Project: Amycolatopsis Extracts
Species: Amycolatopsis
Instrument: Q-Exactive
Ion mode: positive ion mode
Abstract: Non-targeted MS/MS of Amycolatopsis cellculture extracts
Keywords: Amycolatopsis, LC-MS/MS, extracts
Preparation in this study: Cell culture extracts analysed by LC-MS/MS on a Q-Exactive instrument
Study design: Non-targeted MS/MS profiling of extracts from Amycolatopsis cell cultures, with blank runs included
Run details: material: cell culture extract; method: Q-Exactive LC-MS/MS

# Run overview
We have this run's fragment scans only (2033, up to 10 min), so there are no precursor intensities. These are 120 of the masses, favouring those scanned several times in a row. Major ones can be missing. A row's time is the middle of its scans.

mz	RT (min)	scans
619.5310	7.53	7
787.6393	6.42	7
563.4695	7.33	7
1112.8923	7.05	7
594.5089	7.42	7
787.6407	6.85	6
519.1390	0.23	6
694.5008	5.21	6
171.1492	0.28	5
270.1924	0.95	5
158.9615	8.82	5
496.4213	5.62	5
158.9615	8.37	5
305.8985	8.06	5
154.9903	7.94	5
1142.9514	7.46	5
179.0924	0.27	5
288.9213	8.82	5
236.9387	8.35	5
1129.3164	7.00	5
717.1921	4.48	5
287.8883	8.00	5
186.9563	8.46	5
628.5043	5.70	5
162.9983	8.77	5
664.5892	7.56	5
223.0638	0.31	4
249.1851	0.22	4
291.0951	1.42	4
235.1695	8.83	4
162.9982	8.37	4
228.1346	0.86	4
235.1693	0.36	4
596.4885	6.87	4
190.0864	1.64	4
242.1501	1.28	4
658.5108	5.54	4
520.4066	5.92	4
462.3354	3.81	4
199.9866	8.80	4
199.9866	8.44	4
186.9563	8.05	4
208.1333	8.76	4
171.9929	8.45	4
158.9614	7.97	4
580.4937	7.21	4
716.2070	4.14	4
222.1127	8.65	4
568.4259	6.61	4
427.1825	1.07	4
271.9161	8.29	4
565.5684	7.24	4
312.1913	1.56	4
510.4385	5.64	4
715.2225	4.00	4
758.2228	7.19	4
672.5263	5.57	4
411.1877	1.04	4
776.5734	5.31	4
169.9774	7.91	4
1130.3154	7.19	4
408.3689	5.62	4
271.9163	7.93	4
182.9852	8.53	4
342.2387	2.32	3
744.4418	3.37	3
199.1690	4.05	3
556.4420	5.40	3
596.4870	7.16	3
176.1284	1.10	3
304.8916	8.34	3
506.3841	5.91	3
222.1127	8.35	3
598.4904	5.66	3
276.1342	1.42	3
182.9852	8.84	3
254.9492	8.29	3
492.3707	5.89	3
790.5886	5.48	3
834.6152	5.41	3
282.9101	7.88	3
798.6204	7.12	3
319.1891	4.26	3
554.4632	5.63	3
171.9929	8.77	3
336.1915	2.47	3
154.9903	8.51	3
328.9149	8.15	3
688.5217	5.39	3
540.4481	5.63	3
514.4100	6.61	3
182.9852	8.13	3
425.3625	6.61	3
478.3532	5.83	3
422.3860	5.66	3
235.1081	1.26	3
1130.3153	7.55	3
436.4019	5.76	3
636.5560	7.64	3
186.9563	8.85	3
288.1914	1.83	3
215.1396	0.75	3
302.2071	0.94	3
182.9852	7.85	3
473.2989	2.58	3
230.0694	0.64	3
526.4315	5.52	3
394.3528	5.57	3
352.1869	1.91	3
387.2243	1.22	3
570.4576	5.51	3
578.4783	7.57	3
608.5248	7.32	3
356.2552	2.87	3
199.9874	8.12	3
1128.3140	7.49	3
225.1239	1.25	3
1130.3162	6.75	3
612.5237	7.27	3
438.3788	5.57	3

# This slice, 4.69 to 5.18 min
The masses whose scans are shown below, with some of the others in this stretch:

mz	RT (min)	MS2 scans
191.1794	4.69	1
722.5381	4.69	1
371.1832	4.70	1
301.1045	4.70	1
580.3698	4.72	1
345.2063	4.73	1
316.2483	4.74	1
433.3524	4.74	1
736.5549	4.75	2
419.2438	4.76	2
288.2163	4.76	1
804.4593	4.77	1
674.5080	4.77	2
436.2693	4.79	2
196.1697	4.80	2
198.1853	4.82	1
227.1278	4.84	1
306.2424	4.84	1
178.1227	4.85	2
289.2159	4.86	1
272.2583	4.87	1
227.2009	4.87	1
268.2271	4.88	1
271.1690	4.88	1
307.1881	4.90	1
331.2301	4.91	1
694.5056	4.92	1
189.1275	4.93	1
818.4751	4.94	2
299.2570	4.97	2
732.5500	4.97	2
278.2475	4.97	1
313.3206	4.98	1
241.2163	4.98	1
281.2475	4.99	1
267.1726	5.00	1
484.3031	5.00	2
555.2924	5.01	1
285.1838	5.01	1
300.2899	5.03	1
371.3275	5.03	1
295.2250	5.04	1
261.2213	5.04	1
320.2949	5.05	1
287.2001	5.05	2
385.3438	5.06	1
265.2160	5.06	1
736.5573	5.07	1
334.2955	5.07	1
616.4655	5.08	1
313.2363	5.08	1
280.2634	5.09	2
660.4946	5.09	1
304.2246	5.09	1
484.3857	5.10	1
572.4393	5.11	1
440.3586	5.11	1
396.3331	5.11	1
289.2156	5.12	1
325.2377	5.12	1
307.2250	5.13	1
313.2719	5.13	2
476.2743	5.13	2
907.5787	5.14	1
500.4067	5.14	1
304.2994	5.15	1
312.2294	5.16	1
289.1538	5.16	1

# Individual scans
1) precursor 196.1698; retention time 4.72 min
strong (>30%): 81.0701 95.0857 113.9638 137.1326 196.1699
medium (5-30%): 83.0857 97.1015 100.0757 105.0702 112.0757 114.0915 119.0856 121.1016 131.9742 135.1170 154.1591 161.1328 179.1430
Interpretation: Fragments: 161.1328 C12H17+, 137.1326 C10H17+, 95.0857 C7H11+, 81.0701 C6H9+. The ion is C12H22NO+. Estimated probability 0.99.

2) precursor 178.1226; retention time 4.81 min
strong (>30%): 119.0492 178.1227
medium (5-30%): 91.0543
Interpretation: Assigned product ions: 119.0492 C8H7O+, 91.0543 C7H7+. The ion is C11H16NO+. Estimated probability 1.00.

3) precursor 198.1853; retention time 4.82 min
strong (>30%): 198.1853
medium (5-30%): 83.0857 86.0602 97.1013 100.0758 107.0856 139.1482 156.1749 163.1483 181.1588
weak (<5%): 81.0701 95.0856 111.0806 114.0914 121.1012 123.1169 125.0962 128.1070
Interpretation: Assigned ions: 181.1588 C12H21O+, 163.1483 C12H19+, 86.0602 C4H8NO+, 83.0857 C6H11+. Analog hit: 3-hydroxylauric acid | CCCCCCCCCC(O)CC(=O)O | [M+H-H2O]+ | delta -0.9840 | +HN -O. 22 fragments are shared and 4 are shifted. That gives C12H24NO+. Likely change: O replaced by NH (such as acid to amide). The scaffold is a hypothesis.

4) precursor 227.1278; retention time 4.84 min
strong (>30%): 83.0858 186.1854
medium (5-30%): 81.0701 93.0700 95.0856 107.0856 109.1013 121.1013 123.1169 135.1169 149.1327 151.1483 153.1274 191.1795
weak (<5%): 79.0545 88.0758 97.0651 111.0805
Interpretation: Assigned ions: 135.1169 C10H15+, 109.1013 C8H13+, 83.0858 C6H11+. Ion C12H19O4+, likely [M+H]+ of C12H18O4; structure open. Estimated probability 0.94.
Candidates for C12H18O4 [M+H]+, with the chance of each: 1,6-Bis(acryloyloxy)hexane, C=CC(=O)OCCCCCCOC(=O)C=C, p=0.10 | not listed, p=0.90

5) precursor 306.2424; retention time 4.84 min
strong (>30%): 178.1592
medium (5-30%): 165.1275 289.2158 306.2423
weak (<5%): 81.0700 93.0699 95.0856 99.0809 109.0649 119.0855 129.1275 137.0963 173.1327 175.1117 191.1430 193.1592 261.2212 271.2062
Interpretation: Assigned product ions: 289.2158 C19H29O2+, 178.1592 C12H20N+. The ion is C19H32NO2+. Estimated probability 0.99.

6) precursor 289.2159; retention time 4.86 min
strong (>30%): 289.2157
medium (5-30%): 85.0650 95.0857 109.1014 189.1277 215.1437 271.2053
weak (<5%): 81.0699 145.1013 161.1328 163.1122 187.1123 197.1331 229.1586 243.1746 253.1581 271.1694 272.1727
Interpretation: Assigned ions: 271.2053 C19H27O+, 215.1437 C15H19O+, 109.1014 C8H13+, 85.0650 C5H9O+. The ion is C19H29O2+. Estimated probability 1.00.

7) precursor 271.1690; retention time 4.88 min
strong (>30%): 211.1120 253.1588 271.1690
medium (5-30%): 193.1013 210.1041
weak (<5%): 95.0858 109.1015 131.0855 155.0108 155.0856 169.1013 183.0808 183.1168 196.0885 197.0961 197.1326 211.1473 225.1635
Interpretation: Fragment formulas: 253.1588 C18H21O+, 211.1120 C15H15O+. The ion is C18H23O2+. Estimated probability 1.00.

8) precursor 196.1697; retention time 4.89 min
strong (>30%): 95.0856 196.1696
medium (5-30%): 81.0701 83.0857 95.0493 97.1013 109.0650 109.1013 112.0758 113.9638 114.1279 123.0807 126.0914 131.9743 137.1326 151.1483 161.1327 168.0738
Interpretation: Assigned ions: 97.1013 C7H13+, 95.0856 C7H11+, 81.0701 C6H9+. The ion is C12H22NO+. Estimated probability 0.97.

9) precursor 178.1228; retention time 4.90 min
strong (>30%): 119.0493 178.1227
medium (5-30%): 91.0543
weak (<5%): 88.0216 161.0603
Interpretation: Fragments: 119.0493 C8H7O+, 91.0543 C7H7+. The ion is C11H16NO+. Estimated probability 1.00.
Candidates for C11H16NO [M]+, with the chance of each: trimethyl(phenacyl)azanium, C[N+](C)(C)CC(=O)c1ccccc1, p=0.15 | (2-formylphenyl)methyl-trimethylazanium, C[N+](C)(C)Cc1ccccc1C=O, p=0.05 | not listed, p=0.80

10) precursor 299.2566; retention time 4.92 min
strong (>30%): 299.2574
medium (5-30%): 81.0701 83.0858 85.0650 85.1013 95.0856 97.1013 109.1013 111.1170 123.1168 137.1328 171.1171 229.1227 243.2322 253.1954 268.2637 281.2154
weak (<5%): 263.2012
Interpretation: Fragments: 95.0856 C7H11+, 81.0701 C6H9+. Tentatively the lipid MG 15:0 (C18H36O4, [M+H-H2O]+). Estimated probability 0.57.

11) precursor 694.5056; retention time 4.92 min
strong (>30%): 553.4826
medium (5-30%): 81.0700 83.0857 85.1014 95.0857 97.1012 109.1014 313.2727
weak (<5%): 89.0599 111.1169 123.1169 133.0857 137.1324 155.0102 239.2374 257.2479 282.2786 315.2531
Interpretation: Assigned product ions: 553.4826 C34H65O5+, 313.2727 C19H37O3+, 109.1014 C8H13+, 95.0857 C7H11+, 83.0857 C6H11+, 81.0700 C6H9+. The ion is C36H73NO9P+. Estimated probability 0.99. Class: Glycerophospholipids.

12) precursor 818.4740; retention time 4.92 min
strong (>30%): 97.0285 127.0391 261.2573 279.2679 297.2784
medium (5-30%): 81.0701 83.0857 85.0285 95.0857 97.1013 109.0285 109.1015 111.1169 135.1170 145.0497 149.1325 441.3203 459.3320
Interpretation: Small ions: 111.1169 C8H15+, 97.1013 C7H13+, 95.0857 C7H11+, 85.0285 C4H5O2+, 83.0857 C6H11+.

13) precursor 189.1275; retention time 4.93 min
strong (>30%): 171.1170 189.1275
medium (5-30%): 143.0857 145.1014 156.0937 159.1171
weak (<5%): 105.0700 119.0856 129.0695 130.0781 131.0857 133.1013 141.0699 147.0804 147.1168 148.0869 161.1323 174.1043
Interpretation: Assigned ions: 171.1170 C13H15+, 159.1171 C12H15+. The ion is C13H17O+. Estimated probability 1.00.

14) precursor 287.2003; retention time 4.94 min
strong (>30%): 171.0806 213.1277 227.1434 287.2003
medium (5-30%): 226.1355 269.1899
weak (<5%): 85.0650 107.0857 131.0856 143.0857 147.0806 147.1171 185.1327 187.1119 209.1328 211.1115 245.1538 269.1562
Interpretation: Fragment formulas: 269.1899 C19H25O+, 227.1434 C16H19O+, 213.1277 C15H17O+, 209.1328 C16H17+, 171.0806 C12H11O+, 131.0856 C10H11+. The ion is C19H27O2+. Estimated probability 1.00. Class: Prenol lipids.

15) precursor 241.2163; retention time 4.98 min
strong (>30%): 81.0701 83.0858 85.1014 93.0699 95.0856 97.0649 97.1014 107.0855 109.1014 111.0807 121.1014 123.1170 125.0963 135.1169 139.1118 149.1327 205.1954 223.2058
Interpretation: Fragments: 205.1954 C15H25+, 121.1014 C9H13+, 83.0858 C6H11+. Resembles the [M+H]+ spectrum of Lactobacillic acid (CCCCCCC1CC1CCCCCCCCCC(=O)O, m/z 297.2788); the precursor differs by -C4H8. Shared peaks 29, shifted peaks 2. Likely C15H28O2, observed as [M+H]+. The scaffold is a hypothesis.

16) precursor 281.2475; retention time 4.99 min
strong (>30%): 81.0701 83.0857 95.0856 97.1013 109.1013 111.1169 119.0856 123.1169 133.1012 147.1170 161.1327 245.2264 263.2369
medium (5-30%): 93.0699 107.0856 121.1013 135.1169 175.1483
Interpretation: Appears at about the same time as scan 10, and the two masses fit one molecule, C18H36O4, as [M+H-H2O]+ there and [M+H-2H2O]+ here. The ion is then C18H33O2+.

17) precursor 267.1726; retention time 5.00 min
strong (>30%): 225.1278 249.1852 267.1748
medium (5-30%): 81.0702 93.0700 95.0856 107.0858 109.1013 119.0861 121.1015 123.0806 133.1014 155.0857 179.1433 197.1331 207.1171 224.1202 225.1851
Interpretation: The ion is C19H23O+. Estimated probability 0.93.

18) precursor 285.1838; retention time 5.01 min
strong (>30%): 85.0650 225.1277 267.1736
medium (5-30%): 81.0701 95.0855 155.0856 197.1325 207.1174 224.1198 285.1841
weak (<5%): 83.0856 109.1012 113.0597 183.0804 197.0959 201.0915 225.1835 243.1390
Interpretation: Assigned product ions: 267.1736 C19H23O+, 225.1277 C16H17O+, 207.1174 C16H15+, 197.1325 C15H17+, 155.0856 C12H11+, 85.0650 C5H9O+. The ion is C19H25O2+. Estimated probability 1.00.

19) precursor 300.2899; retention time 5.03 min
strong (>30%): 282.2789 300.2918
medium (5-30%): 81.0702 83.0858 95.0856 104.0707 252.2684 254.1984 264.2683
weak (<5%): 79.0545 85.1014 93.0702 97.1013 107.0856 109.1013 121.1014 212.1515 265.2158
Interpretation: Fragment formulas: 282.2789 C18H36NO+, 264.2683 C18H34N+, 252.2684 C17H34N+, 104.0707 C4H10NO2+, 95.0856 C7H11+, 81.0702 C6H9+. Ion C18H38NO2+, likely [M+H]+ of C18H37NO2; structure open. Estimated probability 1.00.

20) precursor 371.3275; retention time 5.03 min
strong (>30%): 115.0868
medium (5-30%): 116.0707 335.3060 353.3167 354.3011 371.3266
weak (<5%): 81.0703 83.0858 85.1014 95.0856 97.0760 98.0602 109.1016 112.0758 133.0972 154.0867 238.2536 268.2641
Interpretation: Losses: H3N (ammonia) to 354.3011, H4O2 (two waters) to 335.3060. Level 3: C21H42N2O3 | [M+H]+ | Ornithine-C16:0 or isomer | CCCCCCCCCCCCCCCC(=O)NC(CCCN)C(=O)O Chain isomers are possible.

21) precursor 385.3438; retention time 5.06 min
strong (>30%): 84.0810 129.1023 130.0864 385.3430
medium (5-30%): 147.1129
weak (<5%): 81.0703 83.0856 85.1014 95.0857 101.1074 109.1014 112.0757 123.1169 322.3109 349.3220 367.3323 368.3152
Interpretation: Assigned product ions: 130.0864 C6H12NO2+, 129.1023 C6H13N2O+, 84.0810 C5H10N+. [M+H]+, C22H44N2O3, CCCCCCCCCCCCCCCC(=O)NC(CCCCN)C(=O)O, Lys-C16:0 [level 2] Alternative with the same formula: CCCCCCCCCCCCCCCC(=O)NCCCCC(N)C(=O)O. Compound class: Carboxylic acids and derivatives.

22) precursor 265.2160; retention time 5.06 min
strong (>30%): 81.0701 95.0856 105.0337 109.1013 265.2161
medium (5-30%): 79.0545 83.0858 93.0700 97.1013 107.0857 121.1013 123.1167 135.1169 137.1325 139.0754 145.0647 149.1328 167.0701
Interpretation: Peaks explained: 121.1013 C9H13+, 109.1013 C8H13+, 107.0857 C8H11+, 105.0337 C7H5O+, 95.0856 C7H11+, 81.0701 C6H9+. The ion is C17H29O2+. Estimated probability 1.00.

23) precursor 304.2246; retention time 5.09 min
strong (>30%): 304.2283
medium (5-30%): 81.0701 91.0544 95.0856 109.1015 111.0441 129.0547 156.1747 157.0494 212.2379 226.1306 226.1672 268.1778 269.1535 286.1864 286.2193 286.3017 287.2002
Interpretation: Small ions: 156.1747 C10H22N+, 109.1015 C8H13+, 95.0856 C7H11+, 91.0544 C7H7+, 81.0701 C6H9+. Possible markers: 91.0544 (benzyl or tropylium). Ranked ion formulas (unconfirmed): C14H30N3O4+, score 0.31.

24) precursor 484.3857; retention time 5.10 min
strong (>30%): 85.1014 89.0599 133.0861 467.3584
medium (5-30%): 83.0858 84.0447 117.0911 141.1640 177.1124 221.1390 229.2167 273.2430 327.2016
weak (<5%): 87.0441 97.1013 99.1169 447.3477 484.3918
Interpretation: Assigned ions: 467.3584 C24H51O8+, 133.0861 C6H13O3+, 89.0599 C4H9O2+, 85.1014 C6H13+. Ion C24H54NO8+, likely [M+NH4]+ of C24H50O8; structure open. Estimated probability 0.99. Class: Organooxygen compounds.
Candidates for C24H50O8 [M+NH4]+, with the chance of each: CCCCCCCCCCOCCOCCOCCOCCOCCOCCOCCO, p=0.50 | not listed, p=0.50

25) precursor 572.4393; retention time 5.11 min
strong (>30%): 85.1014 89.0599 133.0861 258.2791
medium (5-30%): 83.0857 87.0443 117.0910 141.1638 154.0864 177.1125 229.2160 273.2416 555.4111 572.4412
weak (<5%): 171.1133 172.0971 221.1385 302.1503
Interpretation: Fragments: 258.2791 C16H36NO+, 177.1125 C8H17O4+, 154.0864 C8H12NO2+, 133.0861 C6H13O3+, 89.0599 C4H9O2+, 85.1014 C6H13+. The ion is C28H62NO10+. Estimated probability 1.00. Class: Organooxygen compounds.

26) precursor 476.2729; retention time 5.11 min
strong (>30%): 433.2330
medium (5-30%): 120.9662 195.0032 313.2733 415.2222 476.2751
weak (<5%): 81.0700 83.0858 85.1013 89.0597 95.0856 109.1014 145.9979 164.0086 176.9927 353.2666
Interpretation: Peaks explained: 433.2330 C19H39NaO7P+, 415.2222 C19H37NaO6P+, 313.2733 C19H37O3+, 195.0032 C3H9NaO6P+. C21H44NO7P, seen as [M+Na]+: LPE 16:0.

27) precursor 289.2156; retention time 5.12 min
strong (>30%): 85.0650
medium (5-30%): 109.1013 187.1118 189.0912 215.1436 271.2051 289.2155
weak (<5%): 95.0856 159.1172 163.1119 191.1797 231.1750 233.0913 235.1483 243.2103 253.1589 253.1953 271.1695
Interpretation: Peaks explained: 271.2051 C19H27O+, 189.0912 C12H13O2+, 109.1013 C8H13+, 85.0650 C5H9O+. The ion is C19H29O2+. Estimated probability 1.00.

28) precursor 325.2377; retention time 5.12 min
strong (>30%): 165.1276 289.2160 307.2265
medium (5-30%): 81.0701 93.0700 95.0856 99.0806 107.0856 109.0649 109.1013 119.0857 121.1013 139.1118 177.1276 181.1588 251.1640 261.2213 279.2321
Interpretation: Fragments: 307.2265 C19H31O3+, 289.2160 C19H29O2+, 165.1276 C11H17O+. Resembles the [M+H]+ spectrum of FA 18:2;O (m/z 297.2424); the precursor differs by +CO. 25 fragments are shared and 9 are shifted. Ion C19H33O4+, neutral C19H32O4. The link is tentative.

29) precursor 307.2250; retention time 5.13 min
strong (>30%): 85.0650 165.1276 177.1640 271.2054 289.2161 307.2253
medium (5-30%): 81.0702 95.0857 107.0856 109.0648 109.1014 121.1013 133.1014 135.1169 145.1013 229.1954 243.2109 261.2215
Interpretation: Assigned ions: 289.2161 C19H29O2+, 271.2054 C19H27O+, 165.1276 C11H17O+, 85.0650 C5H9O+. The ion is C19H31O3+. Estimated probability 1.00.

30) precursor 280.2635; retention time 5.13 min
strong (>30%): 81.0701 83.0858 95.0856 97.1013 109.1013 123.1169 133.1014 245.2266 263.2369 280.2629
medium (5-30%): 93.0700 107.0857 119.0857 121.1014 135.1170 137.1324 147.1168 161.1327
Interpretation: Fragment formulas: 245.2266 C18H29+, 95.0856 C7H11+, 81.0701 C6H9+. The ion is C18H34NO+. Estimated probability 0.99. Class: Fatty Acyls.

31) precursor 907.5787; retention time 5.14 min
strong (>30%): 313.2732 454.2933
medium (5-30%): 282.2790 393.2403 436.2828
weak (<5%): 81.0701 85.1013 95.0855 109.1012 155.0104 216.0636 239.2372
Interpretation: Comes out with scan 26, and together they fit one molecule, C21H44NO7P, as [M+Na]+ there and [2M+H]+ here. So this ion is probably C42H89N2O14P2+.

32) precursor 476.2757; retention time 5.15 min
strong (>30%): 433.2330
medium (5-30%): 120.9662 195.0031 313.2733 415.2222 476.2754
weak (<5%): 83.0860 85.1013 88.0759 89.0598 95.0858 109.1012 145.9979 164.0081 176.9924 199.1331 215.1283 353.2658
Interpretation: Fragments: 433.2330 C19H39NaO7P+, 313.2733 C19H37O3+. [M+Na]+ of LPE 16:0, C21H44NO7P; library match, given at the level the spectrum supports.

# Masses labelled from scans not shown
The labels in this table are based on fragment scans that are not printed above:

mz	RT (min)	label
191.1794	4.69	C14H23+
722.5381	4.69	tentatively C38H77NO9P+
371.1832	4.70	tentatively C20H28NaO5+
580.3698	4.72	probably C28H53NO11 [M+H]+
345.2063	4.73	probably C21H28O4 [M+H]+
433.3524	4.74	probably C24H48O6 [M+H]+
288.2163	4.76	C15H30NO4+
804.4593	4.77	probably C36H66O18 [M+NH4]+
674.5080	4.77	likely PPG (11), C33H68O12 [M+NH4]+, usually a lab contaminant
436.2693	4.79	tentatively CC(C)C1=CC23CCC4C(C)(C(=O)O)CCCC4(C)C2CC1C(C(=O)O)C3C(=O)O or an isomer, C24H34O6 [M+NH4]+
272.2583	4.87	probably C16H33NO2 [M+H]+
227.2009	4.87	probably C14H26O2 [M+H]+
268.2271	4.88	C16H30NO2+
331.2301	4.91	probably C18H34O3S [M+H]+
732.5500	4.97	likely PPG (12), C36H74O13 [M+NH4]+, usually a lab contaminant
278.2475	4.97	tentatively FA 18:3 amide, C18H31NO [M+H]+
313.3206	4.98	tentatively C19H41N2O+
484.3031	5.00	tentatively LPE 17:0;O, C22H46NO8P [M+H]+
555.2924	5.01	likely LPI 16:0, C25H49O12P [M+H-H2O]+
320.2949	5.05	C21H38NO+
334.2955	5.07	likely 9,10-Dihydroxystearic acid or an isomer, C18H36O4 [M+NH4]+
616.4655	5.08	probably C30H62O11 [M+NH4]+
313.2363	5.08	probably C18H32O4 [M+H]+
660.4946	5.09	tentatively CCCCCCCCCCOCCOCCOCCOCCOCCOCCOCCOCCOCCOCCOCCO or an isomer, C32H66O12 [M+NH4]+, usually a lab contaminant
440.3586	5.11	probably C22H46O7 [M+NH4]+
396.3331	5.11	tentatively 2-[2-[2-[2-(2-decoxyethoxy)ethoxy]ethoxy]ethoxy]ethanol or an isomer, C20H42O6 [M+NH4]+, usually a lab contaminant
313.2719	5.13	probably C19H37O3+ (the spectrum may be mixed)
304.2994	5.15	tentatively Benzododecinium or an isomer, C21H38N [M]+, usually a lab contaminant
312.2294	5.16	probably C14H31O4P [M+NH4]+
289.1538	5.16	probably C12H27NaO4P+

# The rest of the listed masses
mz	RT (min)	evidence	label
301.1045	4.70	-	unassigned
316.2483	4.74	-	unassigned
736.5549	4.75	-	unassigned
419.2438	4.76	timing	probably [M+H]+ of the molecule that gives 436.2693 (C24H34O6)
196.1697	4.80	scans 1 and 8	C12H22NO+
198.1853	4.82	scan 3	C12H24NO+
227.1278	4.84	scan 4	probably C12H18O4 [M+H]+
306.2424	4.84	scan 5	C19H32NO2+
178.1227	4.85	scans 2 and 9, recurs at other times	C11H16NO+ (perhaps background, or a peak's tail)
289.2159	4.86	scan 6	C19H29O2+
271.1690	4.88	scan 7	C18H23O2+
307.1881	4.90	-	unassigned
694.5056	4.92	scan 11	C36H73NO9P+
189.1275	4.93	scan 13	C13H17O+
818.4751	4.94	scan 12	unassigned
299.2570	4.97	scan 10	tentatively MG 15:0, C18H36O4 [M+H-H2O]+
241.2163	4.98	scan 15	probably C15H28O2 [M+H]+
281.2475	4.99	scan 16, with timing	probably [M+H-2H2O]+ of the molecule that gives 334.2955 (likely 9,10-Dihydroxystearic acid or an isomer)
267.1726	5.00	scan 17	C19H23O+
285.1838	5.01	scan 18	C19H25O2+
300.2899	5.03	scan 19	probably C18H37NO2 [M+H]+
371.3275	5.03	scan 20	tentatively Ornithine-C16:0 or an isomer, C21H42N2O3 [M+H]+
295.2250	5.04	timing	probably [M+H-H2O]+ of the molecule that gives 313.2363 (C18H32O4)
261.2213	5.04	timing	probably [M+H-NH3]+ of the molecule that gives 278.2475 (tentatively FA 18:3 amide)
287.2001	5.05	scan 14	C19H27O2+
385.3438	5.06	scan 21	putatively Lys-C16:0 or an isomer, C22H44N2O3 [M+H]+
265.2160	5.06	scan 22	C17H29O2+
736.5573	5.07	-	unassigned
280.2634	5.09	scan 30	C18H34NO+
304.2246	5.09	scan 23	unassigned
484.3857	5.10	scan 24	probably C24H50O8 [M+NH4]+
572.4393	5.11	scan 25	C28H62NO10+
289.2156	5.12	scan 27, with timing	probably [M+H-2H2O]+ of the molecule that gives 325.2377 (C19H32O4)
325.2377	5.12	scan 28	probably C19H32O4 [M+H]+
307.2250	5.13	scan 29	C19H31O3+
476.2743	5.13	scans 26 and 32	putatively LPE 16:0, C21H44NO7P [M+Na]+
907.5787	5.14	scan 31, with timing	probably [2M+H]+ of the molecule that gives 476.2743 (putatively LPE 16:0)
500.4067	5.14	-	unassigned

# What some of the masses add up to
- At 4.79 min, 2 masses probably come from one molecule, tentatively CC(C)C1=CC23CCC4C(C)(C(=O)O)CCCC4(C)C2CC1C(C(=O)O)C3C(=O)O or an isomer (C24H34O6): 436.2693 [M+NH4]+ and 419.2438 [M+H]+.
- At 4.97 min, 2 masses probably come from one molecule, tentatively FA 18:3 amide (C18H31NO): 278.2475 [M+H]+ and 261.2213 [M+H-NH3]+.
- At 5.07 min, 2 masses probably come from one molecule, likely 9,10-Dihydroxystearic acid or an isomer (C18H36O4): 334.2955 [M+NH4]+ and 281.2475 [M+H-2H2O]+.
- At 5.08 min, 2 masses probably come from one molecule, C18H32O4: 313.2363 [M+H]+ and 295.2250 [M+H-H2O]+.
- At 5.12 min, 2 masses probably come from one molecule, C19H32O4: 325.2377 [M+H]+ and 289.2156 [M+H-2H2O]+.
- At 5.13 min, 2 masses probably come from one molecule, putatively LPE 16:0 (C21H44NO7P): 476.2743 [M+Na]+ and 907.5787 [2M+H]+.